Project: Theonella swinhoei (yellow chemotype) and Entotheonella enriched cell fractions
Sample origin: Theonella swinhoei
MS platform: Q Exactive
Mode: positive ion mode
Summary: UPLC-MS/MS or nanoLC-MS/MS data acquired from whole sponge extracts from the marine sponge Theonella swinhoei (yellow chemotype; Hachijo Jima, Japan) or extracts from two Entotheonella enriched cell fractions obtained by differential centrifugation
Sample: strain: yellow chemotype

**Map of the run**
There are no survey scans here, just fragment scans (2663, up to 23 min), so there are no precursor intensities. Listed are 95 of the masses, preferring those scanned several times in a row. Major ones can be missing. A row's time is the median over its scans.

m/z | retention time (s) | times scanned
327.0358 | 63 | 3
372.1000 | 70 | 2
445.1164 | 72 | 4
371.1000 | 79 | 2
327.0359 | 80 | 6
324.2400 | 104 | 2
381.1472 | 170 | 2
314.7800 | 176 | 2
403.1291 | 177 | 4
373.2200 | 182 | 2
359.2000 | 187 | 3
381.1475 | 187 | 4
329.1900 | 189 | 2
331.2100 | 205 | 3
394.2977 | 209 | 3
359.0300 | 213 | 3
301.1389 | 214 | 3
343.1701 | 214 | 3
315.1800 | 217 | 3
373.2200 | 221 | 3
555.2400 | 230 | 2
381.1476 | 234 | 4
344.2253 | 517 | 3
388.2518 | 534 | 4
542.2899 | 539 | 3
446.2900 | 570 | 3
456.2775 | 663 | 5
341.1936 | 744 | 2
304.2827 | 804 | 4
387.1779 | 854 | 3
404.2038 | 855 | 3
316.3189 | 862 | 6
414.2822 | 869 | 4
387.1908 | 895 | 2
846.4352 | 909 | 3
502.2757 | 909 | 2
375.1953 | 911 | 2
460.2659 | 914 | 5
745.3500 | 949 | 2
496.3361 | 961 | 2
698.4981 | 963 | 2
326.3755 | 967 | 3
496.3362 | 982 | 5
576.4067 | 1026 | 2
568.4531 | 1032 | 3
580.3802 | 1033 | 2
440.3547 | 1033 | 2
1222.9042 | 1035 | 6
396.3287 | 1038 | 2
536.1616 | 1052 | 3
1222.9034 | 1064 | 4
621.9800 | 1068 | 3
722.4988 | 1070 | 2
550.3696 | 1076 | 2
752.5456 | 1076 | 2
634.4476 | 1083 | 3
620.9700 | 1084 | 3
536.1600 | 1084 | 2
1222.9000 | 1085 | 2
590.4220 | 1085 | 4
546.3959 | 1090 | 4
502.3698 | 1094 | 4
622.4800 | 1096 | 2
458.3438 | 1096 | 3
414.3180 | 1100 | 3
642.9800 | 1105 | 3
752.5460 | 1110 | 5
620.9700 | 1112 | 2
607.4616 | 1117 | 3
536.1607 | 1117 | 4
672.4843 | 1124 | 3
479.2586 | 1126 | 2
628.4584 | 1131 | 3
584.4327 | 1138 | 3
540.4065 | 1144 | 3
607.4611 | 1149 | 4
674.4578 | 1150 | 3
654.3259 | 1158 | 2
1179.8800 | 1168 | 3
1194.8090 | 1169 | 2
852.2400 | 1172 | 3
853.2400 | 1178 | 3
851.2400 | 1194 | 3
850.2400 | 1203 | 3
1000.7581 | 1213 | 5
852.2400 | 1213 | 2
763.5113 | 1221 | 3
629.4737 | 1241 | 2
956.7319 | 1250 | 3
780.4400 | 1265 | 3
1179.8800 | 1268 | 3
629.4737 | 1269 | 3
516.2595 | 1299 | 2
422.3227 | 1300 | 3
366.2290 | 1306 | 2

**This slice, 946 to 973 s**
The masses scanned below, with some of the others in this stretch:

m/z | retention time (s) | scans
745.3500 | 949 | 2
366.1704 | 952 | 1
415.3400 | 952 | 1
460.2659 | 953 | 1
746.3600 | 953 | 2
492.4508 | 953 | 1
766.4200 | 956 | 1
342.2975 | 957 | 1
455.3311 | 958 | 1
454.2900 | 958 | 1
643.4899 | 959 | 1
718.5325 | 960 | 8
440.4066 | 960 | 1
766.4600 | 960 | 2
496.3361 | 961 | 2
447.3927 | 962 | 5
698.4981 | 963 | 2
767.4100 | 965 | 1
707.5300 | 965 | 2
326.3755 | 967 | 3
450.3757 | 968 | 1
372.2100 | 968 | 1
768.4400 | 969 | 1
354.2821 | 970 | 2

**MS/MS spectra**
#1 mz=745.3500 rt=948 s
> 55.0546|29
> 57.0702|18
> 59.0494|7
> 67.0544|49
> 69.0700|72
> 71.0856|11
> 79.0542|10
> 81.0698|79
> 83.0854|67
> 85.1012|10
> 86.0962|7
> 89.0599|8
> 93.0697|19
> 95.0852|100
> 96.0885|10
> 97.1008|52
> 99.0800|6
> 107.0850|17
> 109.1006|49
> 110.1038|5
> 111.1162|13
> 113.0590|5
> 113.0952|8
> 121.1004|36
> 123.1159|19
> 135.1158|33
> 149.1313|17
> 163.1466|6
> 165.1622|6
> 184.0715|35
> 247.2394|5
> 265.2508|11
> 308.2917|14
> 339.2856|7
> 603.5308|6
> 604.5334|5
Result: Tentative formulas, best first: C41H54NaO11+, score 0.11. Low-mass fragments fit 165.1622 C12H21+, 163.1466 C12H19+, 149.1313 C11H17+, 135.1158 C10H15+, 123.1159 C9H15+, 121.1004 C9H13+, 113.0952 C7H13O+, 113.0590 C6H9O2+, 111.1162 C8H15+, 109.1006 C8H13+, 107.0850 C8H11+, 99.0800 C6H11O+, 97.1008 C7H13+, 95.0852 C7H11+, 93.0697 C7H9+, 86.0962 C5H12N+, 85.1012 C6H13+, 83.0854 C6H11+, 81.0698 C6H9+, 79.0542 C6H7+, 71.0856 C5H11+, 69.0700 C5H9+, 67.0544 C5H7+, 59.0494 C3H7O+, 57.0702 C4H9+.

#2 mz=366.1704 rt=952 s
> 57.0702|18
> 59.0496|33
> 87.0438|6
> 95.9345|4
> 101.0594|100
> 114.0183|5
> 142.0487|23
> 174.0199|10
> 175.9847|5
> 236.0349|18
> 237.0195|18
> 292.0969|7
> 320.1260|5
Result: Low-mass fragments fit 142.0487 C6H8NO3+, 114.0183 C4H4NO3+, 101.0594 C5H9O2+, 87.0438 C4H7O2+, 57.0702 C4H9+.

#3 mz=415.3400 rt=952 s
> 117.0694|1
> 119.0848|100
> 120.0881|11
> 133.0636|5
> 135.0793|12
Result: Tentative formulas, best first: C25H43N4O+, score 0.37; C24H47O5+, score 0.26. Low-mass fragments fit 119.0848 C9H11+.

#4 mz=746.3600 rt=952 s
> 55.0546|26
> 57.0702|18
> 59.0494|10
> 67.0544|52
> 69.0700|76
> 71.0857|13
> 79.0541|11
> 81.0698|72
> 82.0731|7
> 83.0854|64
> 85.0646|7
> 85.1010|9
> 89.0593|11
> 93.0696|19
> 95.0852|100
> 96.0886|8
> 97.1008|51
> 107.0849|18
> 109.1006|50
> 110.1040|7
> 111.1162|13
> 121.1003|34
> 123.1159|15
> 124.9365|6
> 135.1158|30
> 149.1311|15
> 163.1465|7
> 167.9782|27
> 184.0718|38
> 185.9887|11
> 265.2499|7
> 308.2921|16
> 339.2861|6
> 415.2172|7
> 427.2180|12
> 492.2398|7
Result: Tentative formulas, best first: C28H60NO21+, score 0.28. Low-mass fragments fit 163.1465 C12H19+, 149.1311 C11H17+, 135.1158 C10H15+, 123.1159 C9H15+, 121.1003 C9H13+, 111.1162 C8H15+, 109.1006 C8H13+, 107.0849 C8H11+, 97.1008 C7H13+, 95.0852 C7H11+, 93.0696 C7H9+, 89.0593 C4H9O2+, 85.1010 C6H13+, 85.0646 C5H9O+, 83.0854 C6H11+, 81.0698 C6H9+, 79.0541 C6H7+, 71.0857 C5H11+, 69.0700 C5H9+, 67.0544 C5H7+, 59.0494 C3H7O+, 55.0546 C4H7+.

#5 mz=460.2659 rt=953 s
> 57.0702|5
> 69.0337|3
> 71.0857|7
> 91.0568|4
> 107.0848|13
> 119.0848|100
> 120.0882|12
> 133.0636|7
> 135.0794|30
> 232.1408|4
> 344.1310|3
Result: Ion C26H38NO6+, likely [M+NH4]+ of C26H34O6; structure open. This scan alone may not settle the call.
Assigned peaks:
  135.0794 C9H11O+
  133.0636 C9H9O+
  119.0848 C9H11+
  107.0848 C8H11+
  71.0857 C5H11+
  57.0702 C4H9+

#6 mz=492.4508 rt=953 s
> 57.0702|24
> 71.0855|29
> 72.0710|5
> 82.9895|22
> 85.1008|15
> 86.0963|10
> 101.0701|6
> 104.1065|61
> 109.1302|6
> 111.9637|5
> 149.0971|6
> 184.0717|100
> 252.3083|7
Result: Low-mass fragments fit 104.1065 C5H14NO+, 101.0701 C4H9N2O+, 86.0963 C5H12N+, 85.1008 C6H13+, 71.0855 C5H11+.

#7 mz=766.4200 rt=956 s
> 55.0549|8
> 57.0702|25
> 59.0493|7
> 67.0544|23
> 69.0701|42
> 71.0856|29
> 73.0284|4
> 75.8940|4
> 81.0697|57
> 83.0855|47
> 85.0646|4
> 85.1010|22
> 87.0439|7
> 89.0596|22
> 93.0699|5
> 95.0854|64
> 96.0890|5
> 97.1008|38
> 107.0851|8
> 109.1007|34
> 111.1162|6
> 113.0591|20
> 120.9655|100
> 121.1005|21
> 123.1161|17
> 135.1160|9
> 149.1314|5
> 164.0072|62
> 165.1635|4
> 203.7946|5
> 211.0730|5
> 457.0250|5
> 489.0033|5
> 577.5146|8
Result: Low-mass fragments fit 135.1160 C10H15+, 123.1161 C9H15+, 121.1005 C9H13+, 113.0591 C6H9O2+, 111.1162 C8H15+, 109.1007 C8H13+, 107.0851 C8H11+, 97.1008 C7H13+, 95.0854 C7H11+, 89.0596 C4H9O2+, 87.0439 C4H7O2+, 85.1010 C6H13+, 83.0855 C6H11+, 81.0697 C6H9+, 71.0856 C5H11+, 69.0701 C5H9+, 67.0544 C5H7+, 59.0493 C3H7O+, 57.0702 C4H9+.

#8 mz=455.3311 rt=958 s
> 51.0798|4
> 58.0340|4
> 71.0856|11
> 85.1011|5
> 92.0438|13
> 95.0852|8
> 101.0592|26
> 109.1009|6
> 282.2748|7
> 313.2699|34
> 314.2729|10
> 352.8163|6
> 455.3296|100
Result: Low-mass fragments fit 109.1009 C8H13+, 101.0592 C5H9O2+, 95.0852 C7H11+, 85.1011 C6H13+, 71.0856 C5H11+.

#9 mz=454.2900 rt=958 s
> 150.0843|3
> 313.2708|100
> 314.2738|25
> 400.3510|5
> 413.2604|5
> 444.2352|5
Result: Lipid: LPE 16:0 (C21H44NO7P, [M+H]+).
Assigned peaks:
  313.2708 C19H37O3+

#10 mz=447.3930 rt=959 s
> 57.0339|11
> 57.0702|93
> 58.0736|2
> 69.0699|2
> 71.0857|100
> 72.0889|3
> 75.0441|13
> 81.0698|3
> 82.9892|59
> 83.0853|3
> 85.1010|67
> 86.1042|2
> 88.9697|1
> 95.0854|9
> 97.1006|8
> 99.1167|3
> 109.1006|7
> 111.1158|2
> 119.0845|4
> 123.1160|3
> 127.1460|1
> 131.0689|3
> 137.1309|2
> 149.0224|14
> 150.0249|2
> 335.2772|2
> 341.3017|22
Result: Ion C26H56O3P+, likely [M+H]+ of C26H55O3P; structure open.
Assigned peaks:
  109.1006 C8H13+
  97.1006 C7H13+
  95.0854 C7H11+
  85.1010 C6H13+
  82.9892 H4O3P+
  71.0857 C5H11+
  57.0702 C4H9+

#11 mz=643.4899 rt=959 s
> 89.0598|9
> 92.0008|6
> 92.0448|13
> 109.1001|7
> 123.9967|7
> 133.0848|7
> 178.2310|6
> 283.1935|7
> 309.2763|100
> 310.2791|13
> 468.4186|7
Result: Low-mass fragments fit 109.1001 C8H13+, 89.0598 C4H9O2+.

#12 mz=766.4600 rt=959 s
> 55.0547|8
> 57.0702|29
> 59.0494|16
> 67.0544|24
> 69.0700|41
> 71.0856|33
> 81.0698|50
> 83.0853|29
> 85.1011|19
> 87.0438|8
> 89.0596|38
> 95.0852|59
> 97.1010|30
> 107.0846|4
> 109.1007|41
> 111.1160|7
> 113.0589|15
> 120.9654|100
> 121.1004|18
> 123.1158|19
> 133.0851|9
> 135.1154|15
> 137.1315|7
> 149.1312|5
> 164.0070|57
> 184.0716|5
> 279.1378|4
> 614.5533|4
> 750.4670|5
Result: Low-mass fragments fit 149.1312 C11H17+, 137.1315 C10H17+, 135.1154 C10H15+, 133.0851 C6H13O3+, 123.1158 C9H15+, 121.1004 C9H13+, 113.0589 C6H9O2+, 111.1160 C8H15+, 109.1007 C8H13+, 97.1010 C7H13+, 95.0852 C7H11+, 89.0596 C4H9O2+, 87.0438 C4H7O2+, 85.1011 C6H13+, 83.0853 C6H11+, 81.0698 C6H9+, 71.0856 C5H11+, 69.0700 C5H9+, 67.0544 C5H7+, 59.0494 C3H7O+, 57.0702 C4H9+.

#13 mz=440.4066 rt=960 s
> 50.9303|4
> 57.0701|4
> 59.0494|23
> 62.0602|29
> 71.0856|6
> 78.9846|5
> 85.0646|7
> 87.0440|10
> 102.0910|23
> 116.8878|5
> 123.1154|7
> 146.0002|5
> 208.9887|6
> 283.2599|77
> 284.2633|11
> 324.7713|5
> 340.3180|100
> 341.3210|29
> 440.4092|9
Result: Ion C27H54NO3+, likely [M+H]+ of C27H53NO3; structure open.
Candidates for C27H53NO3 [M+H]+, with the chance of each:
  CCCCCCCCCCCCCCCC(=O)OCCN1C(C)(C)CC(O)CC1(C)C (in silico): 0.20
  none of these: 0.80
Assigned peaks:
  440.4092 C27H54NO3+ (precursor)
  340.3180 C21H42NO2+
  123.1154 C9H15+
  102.0910 C5H12NO+
  87.0440 C4H7O2+
  85.0646 C5H9O+
  71.0856 C5H11+
  62.0602 C2H8NO+
  59.0494 C3H7O+
  57.0701 C4H9+

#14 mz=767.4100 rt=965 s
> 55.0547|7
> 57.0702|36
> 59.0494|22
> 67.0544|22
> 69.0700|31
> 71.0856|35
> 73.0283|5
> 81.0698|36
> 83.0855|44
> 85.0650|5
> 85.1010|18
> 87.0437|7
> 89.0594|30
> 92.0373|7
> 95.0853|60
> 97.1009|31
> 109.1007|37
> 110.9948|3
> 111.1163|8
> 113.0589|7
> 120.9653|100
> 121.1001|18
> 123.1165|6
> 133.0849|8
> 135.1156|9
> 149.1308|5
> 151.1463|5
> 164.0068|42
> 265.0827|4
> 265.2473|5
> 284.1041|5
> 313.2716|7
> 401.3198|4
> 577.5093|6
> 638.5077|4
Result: Low-mass fragments fit 135.1156 C10H15+, 133.0849 C6H13O3+, 123.1165 C9H15+, 121.1001 C9H13+, 113.0589 C6H9O2+, 111.1163 C8H15+, 109.1007 C8H13+, 97.1009 C7H13+, 95.0853 C7H11+, 89.0594 C4H9O2+, 87.0437 C4H7O2+, 85.1010 C6H13+, 83.0855 C6H11+, 81.0698 C6H9+, 71.0856 C5H11+, 69.0700 C5H9+, 67.0544 C5H7+, 59.0494 C3H7O+, 57.0702 C4H9+.

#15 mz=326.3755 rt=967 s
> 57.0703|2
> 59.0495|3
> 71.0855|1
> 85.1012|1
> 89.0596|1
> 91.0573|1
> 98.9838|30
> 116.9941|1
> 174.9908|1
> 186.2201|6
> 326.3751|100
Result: Ion formula probably C22H48N+.

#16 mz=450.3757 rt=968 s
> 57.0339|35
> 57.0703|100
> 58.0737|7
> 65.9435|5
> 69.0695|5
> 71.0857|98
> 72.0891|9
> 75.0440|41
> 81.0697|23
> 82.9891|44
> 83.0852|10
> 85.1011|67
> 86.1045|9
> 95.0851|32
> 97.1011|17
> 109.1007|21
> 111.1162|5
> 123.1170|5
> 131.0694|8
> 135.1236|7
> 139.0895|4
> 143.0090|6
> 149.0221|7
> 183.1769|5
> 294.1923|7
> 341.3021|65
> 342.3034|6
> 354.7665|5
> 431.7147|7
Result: Ion C24H52NO6+, likely [M+NH4]+ of C24H48O6; structure open. Likely class: Glycerolipids.
Candidates for C24H48O6 [M+NH4]+, with the chance of each:
  3-(2,3-Dihydroxypropoxy)-2-hydroxypropyl stearate, CCCCCCCCCCCCCCCCCC(=O)OCC(O)COCC(O)CO: 0.38
  CC(C)CCCCCCCCCCCCCCC(=O)OCC(O)COCC(O)CO: 0.05
  none of these: 0.57
Assigned peaks:
  341.3021 C21H41O3+
  131.0694 C6H11O3+
  123.1170 C9H15+
  111.1162 C8H15+
  109.1007 C8H13+
  97.1011 C7H13+
  95.0851 C7H11+
  85.1011 C6H13+
  83.0852 C6H11+
  81.0697 C6H9+
  75.0440 C3H7O2+
  71.0857 C5H11+
  69.0695 C5H9+
  57.0703 C4H9+
  57.0339 C3H5O+

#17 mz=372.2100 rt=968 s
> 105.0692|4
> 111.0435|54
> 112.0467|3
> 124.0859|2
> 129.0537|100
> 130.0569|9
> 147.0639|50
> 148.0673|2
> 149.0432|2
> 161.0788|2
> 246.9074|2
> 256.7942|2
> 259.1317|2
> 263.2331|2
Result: Low-mass fragments fit 129.0537 C6H9O3+, 111.0435 C6H7O2+.

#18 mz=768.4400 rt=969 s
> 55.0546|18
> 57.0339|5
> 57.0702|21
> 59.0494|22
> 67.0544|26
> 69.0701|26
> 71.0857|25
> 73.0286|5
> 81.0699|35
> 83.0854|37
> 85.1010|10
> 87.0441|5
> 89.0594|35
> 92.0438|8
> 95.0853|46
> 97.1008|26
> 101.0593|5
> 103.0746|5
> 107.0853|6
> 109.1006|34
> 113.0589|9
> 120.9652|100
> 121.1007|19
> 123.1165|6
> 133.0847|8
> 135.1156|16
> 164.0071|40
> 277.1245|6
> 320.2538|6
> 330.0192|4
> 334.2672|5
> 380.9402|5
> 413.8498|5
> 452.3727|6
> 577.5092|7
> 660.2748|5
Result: Low-mass fragments fit 135.1156 C10H15+, 123.1165 C9H15+, 121.1007 C9H13+, 113.0589 C6H9O2+, 109.1006 C8H13+, 107.0853 C8H11+, 97.1008 C7H13+, 95.0853 C7H11+, 89.0594 C4H9O2+, 87.0441 C4H7O2+, 85.1010 C6H13+, 83.0854 C6H11+, 81.0699 C6H9+, 73.0286 C3H5O2+, 71.0857 C5H11+, 69.0701 C5H9+, 67.0544 C5H7+, 59.0494 C3H7O+, 57.0702 C4H9+.

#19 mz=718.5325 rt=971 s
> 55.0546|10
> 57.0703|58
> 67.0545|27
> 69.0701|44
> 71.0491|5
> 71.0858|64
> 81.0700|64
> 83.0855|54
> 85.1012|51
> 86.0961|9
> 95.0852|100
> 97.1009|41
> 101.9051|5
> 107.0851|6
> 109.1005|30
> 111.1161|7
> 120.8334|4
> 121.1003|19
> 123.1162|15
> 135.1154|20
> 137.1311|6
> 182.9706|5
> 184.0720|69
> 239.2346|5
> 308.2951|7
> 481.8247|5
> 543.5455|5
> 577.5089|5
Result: Level 3: PC 31:1 | C39H76NO8P | [M+H]+.
Assigned peaks:
  543.5455 C38H71O+
  239.2346 C16H31O+
  184.0720 C5H15NO4P+
  137.1311 C10H17+
  135.1154 C10H15+
  123.1162 C9H15+
  121.1003 C9H13+
  111.1161 C8H15+
  109.1005 C8H13+
  107.0851 C8H11+
  97.1009 C7H13+
  95.0852 C7H11+
  86.0961 C5H12N+
  85.1012 C6H13+
  83.0855 C6H11+
  81.0700 C6H9+
  71.0858 C5H11+
  71.0491 C4H7O+
  69.0701 C5H9+
  67.0545 C5H7+
  57.0703 C4H9+
  55.0546 C4H7+

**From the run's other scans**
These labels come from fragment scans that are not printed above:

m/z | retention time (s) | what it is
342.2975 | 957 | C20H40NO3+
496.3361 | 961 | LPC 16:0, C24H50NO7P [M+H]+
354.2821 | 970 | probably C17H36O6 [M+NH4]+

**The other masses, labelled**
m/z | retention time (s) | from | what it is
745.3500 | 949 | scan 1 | no label
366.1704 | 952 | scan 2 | no label
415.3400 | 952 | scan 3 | no label
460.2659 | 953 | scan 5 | probably C26H34O6 [M+NH4]+
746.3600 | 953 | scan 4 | no label
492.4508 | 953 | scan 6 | no label
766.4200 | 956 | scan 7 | no label
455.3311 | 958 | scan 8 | no label
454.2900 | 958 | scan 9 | LPE 16:0, C21H44NO7P [M+H]+
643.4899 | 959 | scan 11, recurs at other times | no label (perhaps background, or a peak's tail)
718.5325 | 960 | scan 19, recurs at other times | PC 31:1, C39H76NO8P [M+H]+ (perhaps background, or a peak's tail)
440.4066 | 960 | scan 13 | probably C27H53NO3 [M+H]+
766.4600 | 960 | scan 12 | no label
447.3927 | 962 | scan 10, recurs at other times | probably C26H55O3P [M+H]+ (perhaps background, or a peak's tail)
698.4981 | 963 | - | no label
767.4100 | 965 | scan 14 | no label
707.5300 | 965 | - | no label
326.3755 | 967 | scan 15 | tentatively C22H48N+
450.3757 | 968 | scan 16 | probably C24H48O6 [M+NH4]+
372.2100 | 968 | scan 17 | no label
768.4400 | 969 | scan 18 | no label